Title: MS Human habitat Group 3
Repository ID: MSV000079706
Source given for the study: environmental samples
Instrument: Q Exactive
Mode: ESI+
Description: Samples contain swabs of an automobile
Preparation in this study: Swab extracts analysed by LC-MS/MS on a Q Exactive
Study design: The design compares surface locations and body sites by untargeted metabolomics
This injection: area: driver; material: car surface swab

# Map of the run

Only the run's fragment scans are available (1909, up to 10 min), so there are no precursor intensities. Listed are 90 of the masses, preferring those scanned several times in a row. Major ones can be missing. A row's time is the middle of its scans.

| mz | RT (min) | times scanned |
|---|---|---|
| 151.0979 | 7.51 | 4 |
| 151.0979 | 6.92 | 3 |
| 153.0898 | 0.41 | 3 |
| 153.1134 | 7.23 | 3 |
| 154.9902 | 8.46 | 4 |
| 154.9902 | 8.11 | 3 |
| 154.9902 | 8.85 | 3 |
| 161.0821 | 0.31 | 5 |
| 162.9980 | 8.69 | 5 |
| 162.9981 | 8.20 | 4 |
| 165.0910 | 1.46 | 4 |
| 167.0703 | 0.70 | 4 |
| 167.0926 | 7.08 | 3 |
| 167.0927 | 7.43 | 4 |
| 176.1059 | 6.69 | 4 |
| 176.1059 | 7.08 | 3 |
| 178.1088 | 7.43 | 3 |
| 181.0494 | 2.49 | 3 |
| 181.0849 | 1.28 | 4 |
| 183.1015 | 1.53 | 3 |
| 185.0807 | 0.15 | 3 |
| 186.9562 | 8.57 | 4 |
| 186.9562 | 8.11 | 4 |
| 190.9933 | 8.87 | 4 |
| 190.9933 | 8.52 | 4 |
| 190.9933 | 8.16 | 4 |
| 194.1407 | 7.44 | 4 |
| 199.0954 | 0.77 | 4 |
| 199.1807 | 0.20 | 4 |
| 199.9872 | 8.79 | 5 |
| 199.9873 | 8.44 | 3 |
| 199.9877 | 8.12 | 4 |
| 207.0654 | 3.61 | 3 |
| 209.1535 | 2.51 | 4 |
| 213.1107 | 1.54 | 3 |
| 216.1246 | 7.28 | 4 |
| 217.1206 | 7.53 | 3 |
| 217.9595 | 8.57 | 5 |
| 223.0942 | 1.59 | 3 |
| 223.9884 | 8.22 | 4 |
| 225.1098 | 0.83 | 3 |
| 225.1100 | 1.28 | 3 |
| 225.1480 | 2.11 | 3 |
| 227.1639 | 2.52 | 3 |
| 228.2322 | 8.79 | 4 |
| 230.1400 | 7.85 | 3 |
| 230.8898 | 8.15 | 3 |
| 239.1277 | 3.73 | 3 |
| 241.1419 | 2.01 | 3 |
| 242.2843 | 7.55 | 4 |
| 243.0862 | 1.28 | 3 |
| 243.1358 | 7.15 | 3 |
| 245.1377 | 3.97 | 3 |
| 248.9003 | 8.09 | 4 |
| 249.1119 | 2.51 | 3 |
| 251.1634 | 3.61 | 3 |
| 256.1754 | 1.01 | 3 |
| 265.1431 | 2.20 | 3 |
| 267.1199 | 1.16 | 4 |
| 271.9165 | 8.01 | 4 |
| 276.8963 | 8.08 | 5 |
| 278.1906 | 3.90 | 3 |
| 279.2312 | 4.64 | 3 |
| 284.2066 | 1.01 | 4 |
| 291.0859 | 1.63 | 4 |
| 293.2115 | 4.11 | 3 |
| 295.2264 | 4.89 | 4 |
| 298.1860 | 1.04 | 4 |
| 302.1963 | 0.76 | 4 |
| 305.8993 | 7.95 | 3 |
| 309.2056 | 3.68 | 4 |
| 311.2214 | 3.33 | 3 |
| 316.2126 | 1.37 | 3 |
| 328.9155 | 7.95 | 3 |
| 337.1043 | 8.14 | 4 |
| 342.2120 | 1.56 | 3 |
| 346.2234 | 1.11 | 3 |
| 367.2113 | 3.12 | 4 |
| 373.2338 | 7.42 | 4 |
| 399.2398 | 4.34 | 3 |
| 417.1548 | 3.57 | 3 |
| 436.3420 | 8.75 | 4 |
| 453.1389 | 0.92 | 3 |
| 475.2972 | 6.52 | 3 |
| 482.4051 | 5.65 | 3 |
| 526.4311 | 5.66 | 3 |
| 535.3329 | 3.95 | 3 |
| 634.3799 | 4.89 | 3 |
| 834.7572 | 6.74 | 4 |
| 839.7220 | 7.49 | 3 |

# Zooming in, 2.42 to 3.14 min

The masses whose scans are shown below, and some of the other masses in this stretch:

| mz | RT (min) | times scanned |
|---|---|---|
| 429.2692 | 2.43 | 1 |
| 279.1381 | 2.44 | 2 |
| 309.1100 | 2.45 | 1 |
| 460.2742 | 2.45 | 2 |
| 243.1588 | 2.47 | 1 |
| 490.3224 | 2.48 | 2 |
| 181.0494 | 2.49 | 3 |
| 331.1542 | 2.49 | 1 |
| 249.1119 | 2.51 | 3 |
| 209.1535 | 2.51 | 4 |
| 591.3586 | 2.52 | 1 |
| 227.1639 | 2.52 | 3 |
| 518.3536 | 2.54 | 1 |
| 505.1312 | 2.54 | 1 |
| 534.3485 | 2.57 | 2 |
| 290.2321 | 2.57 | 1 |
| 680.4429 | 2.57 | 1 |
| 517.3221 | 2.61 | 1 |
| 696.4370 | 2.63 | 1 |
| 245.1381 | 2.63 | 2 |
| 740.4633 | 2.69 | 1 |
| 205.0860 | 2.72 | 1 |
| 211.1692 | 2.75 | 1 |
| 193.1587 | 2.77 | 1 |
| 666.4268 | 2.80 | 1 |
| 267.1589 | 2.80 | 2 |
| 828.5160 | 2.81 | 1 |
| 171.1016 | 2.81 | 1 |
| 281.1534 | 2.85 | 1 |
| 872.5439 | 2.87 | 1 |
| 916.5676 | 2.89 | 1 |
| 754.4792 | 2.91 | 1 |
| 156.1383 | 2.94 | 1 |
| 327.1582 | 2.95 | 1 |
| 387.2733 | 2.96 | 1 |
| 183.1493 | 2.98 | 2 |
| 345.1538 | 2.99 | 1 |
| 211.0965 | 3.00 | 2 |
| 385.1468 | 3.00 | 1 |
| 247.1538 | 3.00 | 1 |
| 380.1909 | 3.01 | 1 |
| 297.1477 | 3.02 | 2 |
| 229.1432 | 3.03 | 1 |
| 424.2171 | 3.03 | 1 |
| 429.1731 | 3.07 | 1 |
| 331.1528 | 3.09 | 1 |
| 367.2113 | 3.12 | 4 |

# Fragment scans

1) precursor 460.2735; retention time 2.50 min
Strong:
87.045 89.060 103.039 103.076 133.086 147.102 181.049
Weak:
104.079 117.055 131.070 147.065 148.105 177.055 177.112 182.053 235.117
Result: Likely formula C19H38O11 ([M+NH4]+, ion C19H42NO11+). This scan alone may not settle the call. Confidence 0.83.
Candidates for C19H38O11 [M+NH4]+, with the chance of each: 15% O=COCCOCCOCCOCCOCCOCCOCCOCCOCCO (in silico) | 9% O=C(O)CCOCCOCCOCCOCCOCCOCCOCCOCCO | 76% other
Annotated peaks: 87.045 = C4H7O2+ | 89.060 = C4H9O2+ | 103.039 = C4H7O3+ | 103.076 = C5H11O2+ | 117.055 = C5H9O3+ | 131.070 = C6H11O3+ | 147.065 = C6H11O4+ | 147.102 = C7H15O3+ | 177.055 = C10H9O3+ | 177.112 = C8H17O4+ | 181.049 = C9H9O4+ | 235.117 = C10H19O6+

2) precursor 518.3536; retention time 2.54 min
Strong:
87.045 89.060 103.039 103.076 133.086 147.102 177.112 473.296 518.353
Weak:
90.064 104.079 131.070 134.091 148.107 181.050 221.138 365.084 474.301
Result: Ion formula probably C23H52NO11+. This spectrum alone may not be enough to confirm it. Confidence 0.52.
Annotated peaks: 87.045 = C4H7O2+ | 89.060 = C4H9O2+ | 103.039 = C4H7O3+ | 103.076 = C5H11O2+ | 131.070 = C6H11O3+ | 147.102 = C7H15O3+ | 177.112 = C8H17O4+ | 181.050 = C9H9O4+ | 221.138 = C10H21O5+ | 473.296 = C21H45O11+ loss of C2H7N | 518.353 = precursor

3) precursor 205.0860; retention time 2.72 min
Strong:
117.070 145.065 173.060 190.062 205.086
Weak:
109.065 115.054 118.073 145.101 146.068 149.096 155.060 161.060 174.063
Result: Composition C12H13O3+; not identified further. Confidence 1.00.
Annotated peaks: 109.065 = C7H9O+ loss of C5H4O2 | 115.054 = C9H7+ loss of C3H6O3 | 117.070 = C9H9+ loss of C3H4O3 | 145.065 = C10H9O+ loss of C2H4O2 | 149.096 = C10H13O+ loss of C2O2 | 161.060 = C10H9O2+ loss of C2H4O | 173.060 = C11H9O2+ loss of CH4O | 190.062 = C11H10O3+• | 205.086 = precursor

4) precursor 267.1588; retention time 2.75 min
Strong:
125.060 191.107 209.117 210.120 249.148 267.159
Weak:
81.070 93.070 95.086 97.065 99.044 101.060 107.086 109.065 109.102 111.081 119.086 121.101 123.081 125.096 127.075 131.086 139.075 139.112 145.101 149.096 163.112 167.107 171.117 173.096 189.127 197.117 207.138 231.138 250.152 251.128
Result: Composition C15H23O4+; not identified further. Confidence 1.00.
Annotated peaks: 81.070 = C6H9+ | 93.070 = C7H9+ | 95.086 = C7H11+ | 97.065 = C6H9O+ | 99.044 = C5H7O2+ | 101.060 = C5H9O2+ | 107.086 = C8H11+ | 109.065 = C7H9O+ | 109.102 = C8H13+ | 111.081 = C7H11O+ | 119.086 = C9H11+ | 121.101 = C9H13+ | 123.081 = C8H11O+ | 125.060 = C7H9O2+ | 125.096 = C8H13O+ | 127.075 = C7H11O2+ | 131.086 = C10H11+ | 139.075 = C8H11O2+ | 139.112 = C9H15O+ | 145.101 = C11H13+ | 149.096 = C10H13O+ | 163.112 = C11H15O+ | 167.107 = C10H15O2+ | 171.117 = C13H15+ | 173.096 = C12H13O+ | 189.127 = C13H17O+ loss of C2H6O3 | 191.107 = C12H15O2+ loss of C3H8O2 | 197.117 = C11H17O3+ loss of C4H6O | 207.138 = C13H19O2+ loss of C2H4O2 | 209.117 = C12H17O3+ loss of C3H6O | 231.138 = C15H19O2+ loss of 2 H2O | 249.148 = C15H21O3+ loss of H2O | 251.128 = C14H19O4+ loss of CH4 | 267.159 = precursor

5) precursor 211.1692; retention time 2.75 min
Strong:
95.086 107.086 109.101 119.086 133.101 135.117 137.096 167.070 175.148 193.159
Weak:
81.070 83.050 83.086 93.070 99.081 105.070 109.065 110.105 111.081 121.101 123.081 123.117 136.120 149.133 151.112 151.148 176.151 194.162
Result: Composition C13H23O2+; not identified further. Confidence 1.00.
Annotated peaks: 81.070 = C6H9+ | 83.050 = C5H7O+ | 83.086 = C6H11+ | 93.070 = C7H9+ | 95.086 = C7H11+ | 99.081 = C6H11O+ | 105.070 = C8H9+ | 107.086 = C8H11+ | 109.065 = C7H9O+ | 109.101 = C8H13+ | 111.081 = C7H11O+ | 121.101 = C9H13+ loss of C4H10O2 | 123.081 = C8H11O+ loss of C5H12O | 123.117 = C9H15+ loss of C4H8O2 | 135.117 = C10H15+ loss of C3H8O2 | 137.096 = C9H13O+ loss of C4H10O | 149.133 = C11H17+ loss of C2H6O2 | 151.112 = C10H15O+ loss of C3H8O | 151.148 = C11H19+ loss of C2H4O2 | 175.148 = C13H19+ loss of 2 H2O | 193.159 = C13H21O+ loss of H2O

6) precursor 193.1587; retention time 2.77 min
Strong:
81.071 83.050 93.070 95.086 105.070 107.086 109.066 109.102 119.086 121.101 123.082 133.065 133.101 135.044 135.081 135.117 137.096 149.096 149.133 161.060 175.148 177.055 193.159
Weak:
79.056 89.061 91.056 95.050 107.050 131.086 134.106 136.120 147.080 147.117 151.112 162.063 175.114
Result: Composition C13H21O+; not identified further. Confidence 1.00.
Annotated peaks: 81.071 = C6H9+ | 83.050 = C5H7O+ | 93.070 = C7H9+ | 95.050 = C6H7O+ loss of C7H14 | 95.086 = C7H11+ loss of C6H10O | 105.070 = C8H9+ loss of C5H12O | 107.050 = C7H7O+ loss of C6H14 | 107.086 = C8H11+ loss of C5H10O | 109.102 = C8H13+ loss of C5H8O | 119.086 = C9H11+ loss of C4H10O | 121.101 = C9H13+ loss of C4H8O | 131.086 = C10H11+ | 135.081 = C9H11O+ loss of C4H10 | 135.117 = C10H15+ loss of C3H6O | 137.096 = C9H13O+ loss of C4H8 | 147.117 = C11H15+ loss of C2H6O | 149.096 = C10H13O+ loss of C3H8 | 149.133 = C11H17+ loss of C2H4O | 151.112 = C10H15O+ loss of C3H6 | 175.148 = C13H19+ loss of H2O | 193.159 = precursor

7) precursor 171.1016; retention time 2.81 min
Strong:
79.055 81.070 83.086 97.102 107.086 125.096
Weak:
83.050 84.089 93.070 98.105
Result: Composition C9H15O3+; not identified further. Confidence 1.00.
Annotated peaks: 79.055 = C6H7+ loss of C3H8O3 | 81.070 = C6H9+ loss of C3H6O3 | 83.050 = C5H7O+ loss of C4H8O2 | 83.086 = C6H11+ loss of C3H4O3 | 93.070 = C7H9+ loss of C2H6O3 | 97.102 = C7H13+ loss of C2H2O3 | 107.086 = C8H11+ loss of CH2O2 + H2O | 125.096 = C8H13O+ loss of CH2O2

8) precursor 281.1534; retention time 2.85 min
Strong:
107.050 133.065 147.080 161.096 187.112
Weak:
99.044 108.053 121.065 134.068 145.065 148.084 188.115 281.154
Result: Composition C19H21O2+; not identified further. Confidence 0.98.
Annotated peaks: 99.044 = C5H7O2+ | 107.050 = C7H7O+ | 121.065 = C8H9O+ | 133.065 = C9H9O+ | 145.065 = C10H9O+ | 147.080 = C10H11O+ | 161.096 = C11H13O+ | 187.112 = C13H15O+ loss of C6H6O | 281.154 = precursor

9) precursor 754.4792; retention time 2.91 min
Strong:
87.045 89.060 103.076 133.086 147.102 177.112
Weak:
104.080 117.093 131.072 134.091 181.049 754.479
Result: Likely formula C33H68O17 ([M+NH4]+, ion C33H72NO17+). Confidence 0.94. Likely class: Organooxygen compounds.
Candidates for C33H68O17 [M+NH4]+, with the chance of each: 48% COCCOCCOCCOCCOCCOCCOCCOCCOCCOCCOCCOCCOCCOCCOCCOCCO | 52% other
Annotated peaks: 87.045 = C4H7O2+ | 89.060 = C4H9O2+ | 103.076 = C5H11O2+ | 147.102 = C7H15O3+ | 177.112 = C8H17O4+ | 181.049 = C9H9O4+ | 754.479 = precursor

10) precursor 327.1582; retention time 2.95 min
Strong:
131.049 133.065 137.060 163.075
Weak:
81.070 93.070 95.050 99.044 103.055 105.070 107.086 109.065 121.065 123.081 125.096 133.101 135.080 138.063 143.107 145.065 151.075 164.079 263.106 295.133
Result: Composition C20H23O4+; not identified further. Confidence 1.00.
Annotated peaks: 81.070 = C6H9+ | 93.070 = C7H9+ | 95.050 = C6H7O+ | 99.044 = C5H7O2+ | 103.055 = C8H7+ | 105.070 = C8H9+ | 107.086 = C8H11+ | 109.065 = C7H9O+ | 121.065 = C8H9O+ | 123.081 = C8H11O+ | 125.096 = C8H13O+ | 131.049 = C9H7O+ | 133.065 = C9H9O+ | 135.080 = C9H11O+ | 137.060 = C8H9O2+ | 143.107 = C8H15O2+ | 145.065 = C10H9O+ | 151.075 = C9H11O2+ | 163.075 = C10H11O2+ | 263.106 = C18H15O2+ | 295.133 = C19H19O3+ loss of CH4O

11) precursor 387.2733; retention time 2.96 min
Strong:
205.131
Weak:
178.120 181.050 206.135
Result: Composition C20H36N4NaO2+; not identified further. Confidence 0.98.
Annotated peaks: 178.120 = C9H17NNaO+ | 205.131 = C10H18N2NaO+

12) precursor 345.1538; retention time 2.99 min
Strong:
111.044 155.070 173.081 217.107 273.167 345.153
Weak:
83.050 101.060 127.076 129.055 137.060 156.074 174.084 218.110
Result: Composition C16H25O8+; not identified further. Confidence 0.92.
Annotated peaks: 83.050 = C5H7O+ | 101.060 = C5H9O2+ | 111.044 = C6H7O2+ | 127.076 = C7H11O2+ | 129.055 = C6H9O3+ | 137.060 = C8H9O2+ | 155.070 = C8H11O3+ | 173.081 = C8H13O4+ | 217.107 = C10H17O5+ | 345.153 = precursor

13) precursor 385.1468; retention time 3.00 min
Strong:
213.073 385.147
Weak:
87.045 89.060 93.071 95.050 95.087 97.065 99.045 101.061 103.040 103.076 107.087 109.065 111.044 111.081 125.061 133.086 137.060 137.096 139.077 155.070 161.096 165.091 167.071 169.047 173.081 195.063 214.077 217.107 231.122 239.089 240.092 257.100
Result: Likely formula C16H26O9 ([M+Na]+, ion C16H26NaO9+). Confidence 0.99. Likely class: Carboxylic acids and derivatives.
Annotated peaks: 87.045 = C4H7O2+ | 89.060 = C4H9O2+ | 95.050 = C6H7O+ | 97.065 = C6H9O+ | 99.045 = C5H7O2+ | 103.076 = C5H11O2+ | 109.065 = C7H9O+ | 111.044 = C6H7O2+ | 111.081 = C7H11O+ | 137.060 = C8H9O2+ | 137.096 = C9H13O+ | 155.070 = C8H11O3+ | 161.096 = C11H13O+ | 165.091 = C10H13O2+ | 167.071 = C9H11O3+ | 169.047 = C6H10NaO4+ | 173.081 = C8H13O4+ | 195.063 = C8H12NaO4+ | 213.073 = C8H14NaO5+ | 217.107 = C10H17O5+ | 231.122 = C11H19O5+ | 239.089 = C10H16NaO5+ | 257.100 = C10H18NaO6+ | 385.147 = precursor

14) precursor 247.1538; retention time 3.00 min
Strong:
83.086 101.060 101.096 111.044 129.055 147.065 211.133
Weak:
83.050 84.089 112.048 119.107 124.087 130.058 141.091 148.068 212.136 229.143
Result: Likely formula C12H22O5 ([M+H]+, ion C12H23O5+). Confidence 0.98.
Candidates for C12H22O5 [M+H]+, with the chance of each: 6% 6-(6-hydroxyhexoxy)-6-oxohexanoic acid, O=C(O)CCCCC(=O)OCCCCCCO (in silico) | 6% 6-(3-hydroxyhexoxy)-6-oxohexanoic acid, CCCC(O)CCOC(=O)CCCCC(=O)O | 4% 6-(4-hydroxyhexoxy)-6-oxohexanoic acid, CCC(O)CCCOC(=O)CCCCC(=O)O | 4% 6-(2-hydroxyhexoxy)-6-oxohexanoic acid, CCCCC(O)COC(=O)CCCCC(=O)O | 80% other
Annotated peaks: 83.050 = C5H7O+ | 83.086 = C6H11+ | 101.060 = C5H9O2+ | 101.096 = C6H13O+ | 111.044 = C6H7O2+ | 119.107 = C6H15O2+ | 129.055 = C6H9O3+ | 141.091 = C8H13O2+ | 147.065 = C6H11O4+ | 211.133 = C12H19O3+ loss of 2 H2O | 229.143 = C12H21O4+ loss of H2O

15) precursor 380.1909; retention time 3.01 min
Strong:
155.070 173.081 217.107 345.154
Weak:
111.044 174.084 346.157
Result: Appears at about the same time as scan 13, and together they fit one molecule, C16H26O9, as [M+Na]+ there and [M+NH4]+ here. [M+NH4]+ of C16H26O9, probably O=C(O)CCCCC(=O)OCCOCCOC(=O)CCCCC(=O)O. Confidence 0.78. Likely class: Carboxylic acids and derivatives.
Candidates for C16H26O9 [M+NH4]+, with the chance of each: 78% O=C(O)CCCCC(=O)OCCOCCOC(=O)CCCCC(=O)O | 22% other
Annotated peaks: 111.044 = C6H7O2+ | 155.070 = C8H11O3+ | 173.081 = C8H13O4+ (*CCOC(=O)CCCCC(=O)O) | 217.107 = C10H17O5+ (*CCOCCOC(=O)CCCCC(=O)O) | 345.154 = C16H25O8+ loss of H2O + NH3

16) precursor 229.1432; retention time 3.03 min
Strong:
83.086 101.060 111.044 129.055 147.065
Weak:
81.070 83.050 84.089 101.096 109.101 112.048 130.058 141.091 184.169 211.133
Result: Comes out with scan 14, and together they fit one molecule, C12H22O5, as [M+H]+ there and [M+H-H2O]+ here. That would make the ion C12H21O4+.
Candidates for C12H20O4 [M+H]+, with the chance of each: 10% 1,8-dioxacyclotetradecane-2,7-dione, O=C1CCCCC(=O)OCCCCCCO1 | 7% 2-pentyl-1,3-dioxonane-4,9-dione, CCCCCC1OC(=O)CCCCC(=O)O1 | 83% other
Annotated peaks: 81.070 = C6H9+ | 83.050 = C5H7O+ | 83.086 = C6H11+ | 101.060 = C5H9O2+ | 101.096 = C6H13O+ | 109.101 = C8H13+ | 111.044 = C6H7O2+ | 129.055 = C6H9O3+ | 141.091 = C8H13O2+ loss of C4H8O2 | 147.065 = C6H11O4+ loss of C6H10 | 211.133 = C12H19O3+ loss of H2O

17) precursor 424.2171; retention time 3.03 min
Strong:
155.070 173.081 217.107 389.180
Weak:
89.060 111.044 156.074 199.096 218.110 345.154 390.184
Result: Likely formula C18H30O10 ([M+NH4]+, ion C18H34NO10+). Confidence 0.95. Likely class: Carboxylic acids and derivatives.
Candidates for C18H30O10 [M+NH4]+, with the chance of each: 47% O=C(CCCCC(=O)OCCOC(=O)CCCCC(=O)OCCO)OCCO | 6% O=C(O)CCCCC(=O)OCCOCCOCCOC(=O)CCCCC(=O)O | 47% other
Annotated peaks: 89.060 = C4H9O2+ | 111.044 = C6H7O2+ | 155.070 = C8H11O3+ | 173.081 = C8H13O4+ | 199.096 = C10H15O4+ | 217.107 = C10H17O5+ | 345.154 = C16H25O8+ | 389.180 = C18H29O9+ loss of H2O + NH3

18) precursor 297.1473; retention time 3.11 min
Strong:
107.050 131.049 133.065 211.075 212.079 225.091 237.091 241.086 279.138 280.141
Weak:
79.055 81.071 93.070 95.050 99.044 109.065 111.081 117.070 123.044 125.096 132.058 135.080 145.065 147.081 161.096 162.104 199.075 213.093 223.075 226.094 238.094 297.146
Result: Likely formula C19H20O3 ([M+H]+, ion C19H21O3+). Confidence 0.98.
Candidates for C19H20O3 [M+H]+, with the chance of each: 6% Acerogenin L, O=C1CCCCc2ccc(cc2)Oc2cc(ccc2O)CC1 | 4% Oc1ccc2cc1Oc1ccc(cc1)CCC(O)CCC=C2 (in silico) | 90% other
Annotated peaks: 79.055 = C6H7+ | 81.071 = C6H9+ | 93.070 = C7H9+ | 95.050 = C6H7O+ | 99.044 = C5H7O2+ | 107.050 = C7H7O+ | 109.065 = C7H9O+ | 111.081 = C7H11O+ | 117.070 = C9H9+ | 123.044 = C7H7O2+ | 125.096 = C8H13O+ | 131.049 = C9H7O+ | 132.058 = C9H8O+• | 133.065 = C9H9O+ | 135.080 = C9H11O+ | 145.065 = C10H9O+ | 147.081 = C10H11O+ | 161.096 = C11H13O+ | 199.075 = C13H11O2+ loss of C6H10O | 211.075 = C14H11O2+ loss of C5H10O | 223.075 = C15H11O2+ loss of C4H10O | 225.091 = C15H13O2+ loss of C4H8O | 237.091 = C16H13O2+ loss of C3H8O | 241.086 = C15H13O3+ loss of C4H8 | 279.138 = C19H19O2+ loss of H2O | 297.146 = precursor

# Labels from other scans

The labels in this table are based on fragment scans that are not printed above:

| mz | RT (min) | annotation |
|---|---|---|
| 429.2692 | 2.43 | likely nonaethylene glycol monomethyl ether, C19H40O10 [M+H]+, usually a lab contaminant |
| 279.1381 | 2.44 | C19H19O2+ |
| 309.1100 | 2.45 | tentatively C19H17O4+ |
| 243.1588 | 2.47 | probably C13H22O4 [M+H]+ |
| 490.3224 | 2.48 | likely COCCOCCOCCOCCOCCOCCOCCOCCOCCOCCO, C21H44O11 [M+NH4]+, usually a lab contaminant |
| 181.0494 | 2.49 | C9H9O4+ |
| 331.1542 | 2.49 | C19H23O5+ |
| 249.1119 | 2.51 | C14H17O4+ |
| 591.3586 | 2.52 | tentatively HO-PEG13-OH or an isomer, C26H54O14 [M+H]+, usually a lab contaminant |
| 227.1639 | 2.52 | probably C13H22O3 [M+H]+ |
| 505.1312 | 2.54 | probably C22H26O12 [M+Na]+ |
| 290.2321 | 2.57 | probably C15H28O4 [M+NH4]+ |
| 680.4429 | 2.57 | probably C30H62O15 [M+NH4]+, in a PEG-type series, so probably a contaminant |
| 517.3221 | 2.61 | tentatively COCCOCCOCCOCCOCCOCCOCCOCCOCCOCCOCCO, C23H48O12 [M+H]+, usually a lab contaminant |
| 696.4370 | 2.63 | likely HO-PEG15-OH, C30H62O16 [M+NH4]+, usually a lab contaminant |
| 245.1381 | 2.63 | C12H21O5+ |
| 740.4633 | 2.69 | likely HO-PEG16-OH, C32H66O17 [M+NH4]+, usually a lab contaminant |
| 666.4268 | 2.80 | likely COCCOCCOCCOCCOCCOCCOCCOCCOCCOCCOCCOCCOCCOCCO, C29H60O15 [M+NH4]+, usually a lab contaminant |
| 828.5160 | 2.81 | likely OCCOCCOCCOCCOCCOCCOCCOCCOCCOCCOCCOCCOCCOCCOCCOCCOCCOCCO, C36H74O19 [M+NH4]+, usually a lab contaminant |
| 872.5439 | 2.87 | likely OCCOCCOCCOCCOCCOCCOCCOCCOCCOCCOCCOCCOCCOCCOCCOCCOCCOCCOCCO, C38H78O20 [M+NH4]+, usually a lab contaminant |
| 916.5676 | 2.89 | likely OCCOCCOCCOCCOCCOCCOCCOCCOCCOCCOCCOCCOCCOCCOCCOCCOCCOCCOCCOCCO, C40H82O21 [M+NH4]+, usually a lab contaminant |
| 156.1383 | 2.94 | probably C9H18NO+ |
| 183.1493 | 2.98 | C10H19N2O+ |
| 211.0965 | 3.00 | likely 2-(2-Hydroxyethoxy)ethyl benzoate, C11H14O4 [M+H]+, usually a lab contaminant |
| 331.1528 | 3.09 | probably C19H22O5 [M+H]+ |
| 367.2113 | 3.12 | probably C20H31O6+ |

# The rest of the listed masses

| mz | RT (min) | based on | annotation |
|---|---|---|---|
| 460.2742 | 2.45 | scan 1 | probably C19H38O11 [M+NH4]+ |
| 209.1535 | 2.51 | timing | probably [M+H-H2O]+ of the molecule that gives 227.1639 (C13H22O3) |
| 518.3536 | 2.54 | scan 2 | tentatively C23H52NO11+, in a PEG-type series, so probably a contaminant |
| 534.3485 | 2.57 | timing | probably [M+NH4]+ of the molecule that gives 517.3221 (tentatively COCCOCCOCCOCCOCCOCCOCCOCCOCCOCCOCCO), usually a lab contaminant |
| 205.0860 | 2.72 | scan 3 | C12H13O3+ |
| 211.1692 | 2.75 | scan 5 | C13H23O2+ |
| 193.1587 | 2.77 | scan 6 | C13H21O+ |
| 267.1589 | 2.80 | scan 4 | C15H23O4+ |
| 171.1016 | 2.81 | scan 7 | C9H15O3+ |
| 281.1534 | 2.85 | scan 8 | C19H21O2+ |
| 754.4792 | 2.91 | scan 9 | probably C33H68O17 [M+NH4]+, in a PEG-type series, so probably a contaminant |
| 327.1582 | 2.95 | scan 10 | C20H23O4+ |
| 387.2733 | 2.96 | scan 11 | C20H36N4NaO2+ |
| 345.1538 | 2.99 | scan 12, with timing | probably [M+H-H2O]+ of the molecule that gives 380.1909 (likely O=C(O)CCCCC(=O)OCCOCCOC(=O)CCCCC(=O)O), usually a lab contaminant |
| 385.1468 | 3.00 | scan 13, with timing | probably [M+Na]+ of the molecule that gives 380.1909 (likely O=C(O)CCCCC(=O)OCCOCCOC(=O)CCCCC(=O)O), usually a lab contaminant |
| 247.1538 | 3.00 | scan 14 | probably C12H22O5 [M+H]+ |
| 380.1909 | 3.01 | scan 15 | likely O=C(O)CCCCC(=O)OCCOCCOC(=O)CCCCC(=O)O, C16H26O9 [M+NH4]+, usually a lab contaminant |
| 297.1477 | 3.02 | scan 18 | probably C19H20O3 [M+H]+ |
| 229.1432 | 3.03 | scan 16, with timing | probably [M+H-H2O]+ of the molecule that gives 247.1538 (C12H22O5) |
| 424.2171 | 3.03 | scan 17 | probably C18H30O10 [M+NH4]+ |
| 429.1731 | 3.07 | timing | probably [M+Na]+ of the molecule that gives 424.2171 (C18H30O10) |

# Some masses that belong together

- At 2.52 min, 2 masses probably come from one molecule, C13H22O3: 227.1639 [M+H]+ and 209.1535 [M+H-H2O]+.
- At 2.61 min, 2 masses probably come from one molecule, tentatively COCCOCCOCCOCCOCCOCCOCCOCCOCCOCCOCCO (C23H48O12), usually a lab contaminant: 517.3221 [M+H]+ and 534.3485 [M+NH4]+.
- At 3.00 min, 2 masses probably come from one molecule, C12H22O5: 247.1538 [M+H]+ and 229.1432 [M+H-H2O]+.
- At 3.01 min, 3 masses probably come from one molecule, likely O=C(O)CCCCC(=O)OCCOCCOC(=O)CCCCC(=O)O (C16H26O9), usually a lab contaminant: 380.1909 [M+NH4]+, 385.1468 [M+Na]+ and 345.1538 [M+H-H2O]+.
- At 3.03 min, 2 masses probably come from one molecule, C18H30O10: 424.2171 [M+NH4]+ and 429.1731 [M+Na]+.